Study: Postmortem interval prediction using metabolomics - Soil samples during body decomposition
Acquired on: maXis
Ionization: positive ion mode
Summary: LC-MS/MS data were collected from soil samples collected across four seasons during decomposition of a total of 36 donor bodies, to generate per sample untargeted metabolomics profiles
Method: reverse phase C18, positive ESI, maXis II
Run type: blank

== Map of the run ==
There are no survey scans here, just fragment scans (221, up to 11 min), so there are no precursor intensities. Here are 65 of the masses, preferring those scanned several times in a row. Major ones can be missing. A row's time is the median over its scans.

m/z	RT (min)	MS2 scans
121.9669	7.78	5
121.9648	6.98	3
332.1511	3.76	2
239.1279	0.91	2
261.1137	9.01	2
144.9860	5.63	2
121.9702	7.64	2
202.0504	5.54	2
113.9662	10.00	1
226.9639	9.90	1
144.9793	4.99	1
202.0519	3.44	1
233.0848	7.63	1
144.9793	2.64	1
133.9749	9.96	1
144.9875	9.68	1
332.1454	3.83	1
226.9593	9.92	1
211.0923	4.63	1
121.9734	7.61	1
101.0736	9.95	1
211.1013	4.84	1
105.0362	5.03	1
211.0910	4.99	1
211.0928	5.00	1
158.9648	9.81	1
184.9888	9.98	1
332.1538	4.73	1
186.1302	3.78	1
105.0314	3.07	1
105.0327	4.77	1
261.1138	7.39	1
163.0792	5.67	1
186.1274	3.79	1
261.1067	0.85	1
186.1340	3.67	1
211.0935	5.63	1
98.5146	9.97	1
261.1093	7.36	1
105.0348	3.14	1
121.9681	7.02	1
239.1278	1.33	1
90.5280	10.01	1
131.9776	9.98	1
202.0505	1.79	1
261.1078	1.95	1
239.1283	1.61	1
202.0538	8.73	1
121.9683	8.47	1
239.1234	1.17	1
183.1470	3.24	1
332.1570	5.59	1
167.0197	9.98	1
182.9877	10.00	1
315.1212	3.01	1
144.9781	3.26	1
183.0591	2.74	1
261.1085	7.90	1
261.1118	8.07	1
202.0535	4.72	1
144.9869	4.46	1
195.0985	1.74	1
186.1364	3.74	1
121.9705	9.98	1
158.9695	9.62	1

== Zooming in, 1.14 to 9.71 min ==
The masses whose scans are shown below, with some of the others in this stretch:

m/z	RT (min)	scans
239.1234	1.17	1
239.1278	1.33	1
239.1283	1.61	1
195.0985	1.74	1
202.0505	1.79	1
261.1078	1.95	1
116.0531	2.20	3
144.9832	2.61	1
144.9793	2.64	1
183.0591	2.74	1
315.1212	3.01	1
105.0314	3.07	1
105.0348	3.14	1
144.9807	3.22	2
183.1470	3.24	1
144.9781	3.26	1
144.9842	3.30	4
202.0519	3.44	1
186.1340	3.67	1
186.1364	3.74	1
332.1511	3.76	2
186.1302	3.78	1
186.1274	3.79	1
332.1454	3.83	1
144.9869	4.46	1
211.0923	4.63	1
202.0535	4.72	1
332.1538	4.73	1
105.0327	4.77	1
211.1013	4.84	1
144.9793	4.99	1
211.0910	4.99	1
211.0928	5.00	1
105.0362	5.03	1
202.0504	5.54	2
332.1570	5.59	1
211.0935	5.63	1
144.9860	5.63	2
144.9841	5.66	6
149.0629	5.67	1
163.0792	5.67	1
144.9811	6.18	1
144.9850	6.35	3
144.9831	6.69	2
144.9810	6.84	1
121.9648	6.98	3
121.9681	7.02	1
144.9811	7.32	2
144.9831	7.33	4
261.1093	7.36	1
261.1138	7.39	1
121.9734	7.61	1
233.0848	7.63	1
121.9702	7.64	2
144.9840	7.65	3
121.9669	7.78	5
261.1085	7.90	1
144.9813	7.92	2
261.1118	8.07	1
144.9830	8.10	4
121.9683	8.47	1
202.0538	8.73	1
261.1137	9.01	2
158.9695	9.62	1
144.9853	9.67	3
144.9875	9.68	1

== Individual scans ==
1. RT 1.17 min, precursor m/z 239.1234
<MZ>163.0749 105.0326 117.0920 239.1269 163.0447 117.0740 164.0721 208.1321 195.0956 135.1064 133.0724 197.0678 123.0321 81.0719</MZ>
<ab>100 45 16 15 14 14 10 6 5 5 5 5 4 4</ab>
No confident formula. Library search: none.

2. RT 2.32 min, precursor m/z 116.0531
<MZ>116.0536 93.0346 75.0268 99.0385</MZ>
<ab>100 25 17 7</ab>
Ion formula probably C5H10NS+.

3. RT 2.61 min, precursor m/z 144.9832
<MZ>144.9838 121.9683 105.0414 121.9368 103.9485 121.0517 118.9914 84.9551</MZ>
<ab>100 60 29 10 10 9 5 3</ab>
Ion formula probably C5H2N2NaS+.

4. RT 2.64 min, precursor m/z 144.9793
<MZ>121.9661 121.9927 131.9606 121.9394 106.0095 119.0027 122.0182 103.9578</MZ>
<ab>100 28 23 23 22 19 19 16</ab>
Likely inorganic or metal-containing ion. This scan alone may not settle the call.

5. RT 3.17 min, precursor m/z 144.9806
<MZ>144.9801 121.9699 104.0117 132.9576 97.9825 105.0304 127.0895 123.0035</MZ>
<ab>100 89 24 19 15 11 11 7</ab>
Likely inorganic or metal-containing ion. This scan alone may not settle the call.

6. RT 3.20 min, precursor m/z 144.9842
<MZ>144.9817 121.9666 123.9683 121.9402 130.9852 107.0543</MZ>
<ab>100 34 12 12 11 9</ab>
Ion formula probably C5H2N2NaS+. This scan alone may not settle the call.

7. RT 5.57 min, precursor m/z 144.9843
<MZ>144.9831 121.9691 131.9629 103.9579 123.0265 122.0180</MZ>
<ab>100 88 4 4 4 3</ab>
Ion formula probably C5H2N2NaS+.

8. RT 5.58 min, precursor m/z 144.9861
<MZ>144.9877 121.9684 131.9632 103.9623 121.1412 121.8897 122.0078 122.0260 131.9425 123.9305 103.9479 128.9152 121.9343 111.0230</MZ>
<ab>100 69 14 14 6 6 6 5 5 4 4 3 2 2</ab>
Likely inorganic or metal-containing ion. This scan alone may not settle the call.

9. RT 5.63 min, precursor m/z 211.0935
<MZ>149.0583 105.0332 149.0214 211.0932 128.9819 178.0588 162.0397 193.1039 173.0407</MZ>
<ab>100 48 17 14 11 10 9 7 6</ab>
[M+H]+ of C11H14O4; best candidate, uncertain: 2-(2-Hydroxyethoxy)ethyl benzoate, O=C(OCCOCCO)c1ccccc1. This scan alone may not settle the call.
Candidates for C11H14O4 [M+H]+, with the chance of each: 2-(2-Hydroxyethoxy)ethyl benzoate, O=C(OCCOCCO)c1ccccc1, p=0.70 | none of these, p=0.30
Peaks: 105.0332 = C7H5O+ | 149.0214 = C8H5O3+ | 149.0583 = C9H9O2+

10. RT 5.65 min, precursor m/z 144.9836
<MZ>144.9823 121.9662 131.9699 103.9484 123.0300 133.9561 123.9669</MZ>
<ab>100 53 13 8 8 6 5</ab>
Ion formula probably C5H2N2NaS+.

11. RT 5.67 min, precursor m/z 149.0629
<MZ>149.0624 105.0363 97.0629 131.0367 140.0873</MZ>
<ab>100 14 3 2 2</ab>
Likely formula C6H12O2S ([M+H]+, ion C6H13O2S+).
Candidates for C6H12O2S [M+H]+, with the chance of each: 2,4,6-Trimethyl-1,3,5-dioxathiane, CC1OC(C)SC(C)O1, p=0.15 | none of these, p=0.85
Peaks: 97.0629 = C6H9O+ | 105.0363 = C4H9OS+ | 149.0624 = C6H13O2S+ precursor

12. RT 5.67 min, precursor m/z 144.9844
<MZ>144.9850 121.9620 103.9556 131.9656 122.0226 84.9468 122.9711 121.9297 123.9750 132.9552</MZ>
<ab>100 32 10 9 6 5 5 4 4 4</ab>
Likely inorganic or metal-containing ion.

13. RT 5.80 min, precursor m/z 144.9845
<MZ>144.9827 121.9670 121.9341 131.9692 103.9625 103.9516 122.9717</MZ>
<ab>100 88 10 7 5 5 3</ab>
Likely inorganic or metal-containing ion.

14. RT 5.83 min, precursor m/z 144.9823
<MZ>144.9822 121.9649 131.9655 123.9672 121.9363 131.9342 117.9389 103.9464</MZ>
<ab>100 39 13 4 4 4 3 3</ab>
Ion formula C5H2N2NaS+; adduct and structure open. This scan alone may not settle the call.

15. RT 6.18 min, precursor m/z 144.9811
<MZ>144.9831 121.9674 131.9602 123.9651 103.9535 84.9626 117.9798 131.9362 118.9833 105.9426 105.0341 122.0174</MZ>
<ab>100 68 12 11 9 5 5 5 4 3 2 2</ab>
Likely inorganic or metal-containing ion.

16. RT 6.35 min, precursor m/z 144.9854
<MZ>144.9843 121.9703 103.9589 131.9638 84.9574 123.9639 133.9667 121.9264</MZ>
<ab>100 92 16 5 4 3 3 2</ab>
Likely inorganic or metal-containing ion. This scan alone may not settle the call.

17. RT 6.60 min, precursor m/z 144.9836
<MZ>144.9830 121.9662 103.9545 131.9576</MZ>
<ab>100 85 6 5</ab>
Ion formula C5H2N2NaS+; adduct and structure open. This scan alone may not settle the call.

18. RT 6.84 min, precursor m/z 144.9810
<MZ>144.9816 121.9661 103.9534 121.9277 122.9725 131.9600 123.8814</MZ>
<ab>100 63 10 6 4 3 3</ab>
Likely inorganic or metal-containing ion.

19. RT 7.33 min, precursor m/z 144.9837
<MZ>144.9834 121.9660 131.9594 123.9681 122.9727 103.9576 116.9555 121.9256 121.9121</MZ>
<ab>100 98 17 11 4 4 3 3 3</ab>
Ion formula probably C5H2N2NaS+. This scan alone may not settle the call. Much of the strong signal is not assigned to this ion.

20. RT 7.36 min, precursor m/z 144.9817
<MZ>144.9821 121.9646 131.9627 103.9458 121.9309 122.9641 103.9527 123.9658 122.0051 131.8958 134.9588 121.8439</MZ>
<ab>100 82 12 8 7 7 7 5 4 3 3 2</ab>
Likely inorganic or metal-containing ion.

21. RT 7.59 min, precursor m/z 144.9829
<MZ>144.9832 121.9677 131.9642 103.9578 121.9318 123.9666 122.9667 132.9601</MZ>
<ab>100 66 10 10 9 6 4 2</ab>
Ion formula probably C5H2N2NaS+. This scan alone may not settle the call.

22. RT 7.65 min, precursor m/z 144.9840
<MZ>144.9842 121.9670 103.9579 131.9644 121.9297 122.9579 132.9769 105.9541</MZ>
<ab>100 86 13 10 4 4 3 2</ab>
Ion formula probably C5H2N2NaS+. Much of the strong signal is not assigned to this ion.

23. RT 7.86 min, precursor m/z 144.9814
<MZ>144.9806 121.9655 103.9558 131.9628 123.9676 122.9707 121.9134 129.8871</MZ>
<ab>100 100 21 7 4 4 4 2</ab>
Likely inorganic or metal-containing ion.

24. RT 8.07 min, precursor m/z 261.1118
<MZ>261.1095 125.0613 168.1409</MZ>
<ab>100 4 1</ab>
Likely formula C13H18O4 ([M+Na]+, ion C13H18NaO4+). This ion alone may not settle the call.
Peaks: 125.0613 = C7H9O2+ | 261.1095 = C13H18NaO4+ precursor

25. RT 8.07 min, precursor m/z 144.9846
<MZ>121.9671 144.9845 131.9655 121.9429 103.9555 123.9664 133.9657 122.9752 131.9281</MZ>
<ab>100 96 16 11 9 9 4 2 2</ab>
Ion formula probably C5H2N2NaS+. Much of the strong signal is not assigned to this ion.

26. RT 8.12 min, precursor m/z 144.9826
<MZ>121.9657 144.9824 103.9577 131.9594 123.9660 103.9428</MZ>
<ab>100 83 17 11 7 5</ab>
Ion formula probably C5H2N2NaS+. This scan alone may not settle the call. Much of the strong signal is not assigned to this ion.

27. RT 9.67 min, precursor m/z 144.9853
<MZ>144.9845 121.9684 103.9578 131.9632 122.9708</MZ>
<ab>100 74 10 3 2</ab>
Likely inorganic or metal-containing ion. This scan alone may not settle the call.

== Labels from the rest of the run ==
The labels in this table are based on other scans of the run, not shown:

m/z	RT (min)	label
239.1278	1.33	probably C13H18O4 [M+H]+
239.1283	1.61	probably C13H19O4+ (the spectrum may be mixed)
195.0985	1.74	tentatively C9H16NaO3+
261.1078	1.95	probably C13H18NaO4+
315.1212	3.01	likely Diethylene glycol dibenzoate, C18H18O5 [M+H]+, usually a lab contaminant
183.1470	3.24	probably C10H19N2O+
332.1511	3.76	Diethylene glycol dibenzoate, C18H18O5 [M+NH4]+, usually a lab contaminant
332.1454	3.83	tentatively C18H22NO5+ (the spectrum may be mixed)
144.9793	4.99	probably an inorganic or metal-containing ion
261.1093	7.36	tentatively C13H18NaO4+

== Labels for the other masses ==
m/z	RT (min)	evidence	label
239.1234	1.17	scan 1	unlabelled
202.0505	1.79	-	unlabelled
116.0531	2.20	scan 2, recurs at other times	tentatively C5H10NS+ (perhaps background, or a peak's tail)
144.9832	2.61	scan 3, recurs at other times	tentatively C5H2N2NaS+ (perhaps background, or a peak's tail)
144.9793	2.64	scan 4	probably an inorganic or metal-containing ion
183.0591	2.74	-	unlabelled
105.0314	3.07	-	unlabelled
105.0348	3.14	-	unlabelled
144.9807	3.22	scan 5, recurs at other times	probably an inorganic or metal-containing ion (perhaps background, or a peak's tail)
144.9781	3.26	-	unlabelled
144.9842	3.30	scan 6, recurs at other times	tentatively C5H2N2NaS+ (perhaps background, or a peak's tail)
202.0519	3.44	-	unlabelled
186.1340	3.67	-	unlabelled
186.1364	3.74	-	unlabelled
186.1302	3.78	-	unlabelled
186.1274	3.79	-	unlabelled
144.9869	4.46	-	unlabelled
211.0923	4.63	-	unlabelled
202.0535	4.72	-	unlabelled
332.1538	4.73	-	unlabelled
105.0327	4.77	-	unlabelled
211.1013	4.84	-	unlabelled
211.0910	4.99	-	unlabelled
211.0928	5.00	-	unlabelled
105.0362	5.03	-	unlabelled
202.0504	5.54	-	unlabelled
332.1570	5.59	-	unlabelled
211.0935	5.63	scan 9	tentatively 2-(2-Hydroxyethoxy)ethyl benzoate, C11H14O4 [M+H]+, usually a lab contaminant
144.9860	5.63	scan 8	probably an inorganic or metal-containing ion
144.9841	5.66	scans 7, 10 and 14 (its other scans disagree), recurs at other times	tentatively C5H2N2NaS+ (perhaps background, or a peak's tail)
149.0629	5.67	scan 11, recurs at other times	probably C6H12O2S [M+H]+ (perhaps background, or a peak's tail)
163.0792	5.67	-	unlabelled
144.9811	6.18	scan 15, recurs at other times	probably an inorganic or metal-containing ion (perhaps background, or a peak's tail)
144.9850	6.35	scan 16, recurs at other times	probably an inorganic or metal-containing ion (perhaps background, or a peak's tail)
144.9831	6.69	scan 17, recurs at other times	probably C5H2N2NaS+ (perhaps background, or a peak's tail)
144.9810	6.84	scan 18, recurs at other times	probably an inorganic or metal-containing ion (perhaps background, or a peak's tail)
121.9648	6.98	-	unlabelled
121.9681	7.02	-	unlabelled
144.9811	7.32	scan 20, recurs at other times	probably an inorganic or metal-containing ion (perhaps background, or a peak's tail)
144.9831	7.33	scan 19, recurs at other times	tentatively C5H2N2NaS+ (the spectrum may be mixed) (perhaps background, or a peak's tail)
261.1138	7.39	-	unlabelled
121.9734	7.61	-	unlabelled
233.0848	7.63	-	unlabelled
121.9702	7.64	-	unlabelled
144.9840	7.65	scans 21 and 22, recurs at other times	tentatively C5H2N2NaS+ (perhaps background, or a peak's tail)
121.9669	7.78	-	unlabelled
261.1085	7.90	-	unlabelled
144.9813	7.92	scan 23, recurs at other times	probably an inorganic or metal-containing ion (perhaps background, or a peak's tail)
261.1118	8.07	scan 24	probably C13H18O4 [M+Na]+
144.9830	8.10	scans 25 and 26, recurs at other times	tentatively C5H2N2NaS+ (the spectrum may be mixed) (perhaps background, or a peak's tail)
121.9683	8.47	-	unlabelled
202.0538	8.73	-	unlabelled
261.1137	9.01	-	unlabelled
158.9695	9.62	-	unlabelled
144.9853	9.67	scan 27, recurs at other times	probably an inorganic or metal-containing ion (perhaps background, or a peak's tail)
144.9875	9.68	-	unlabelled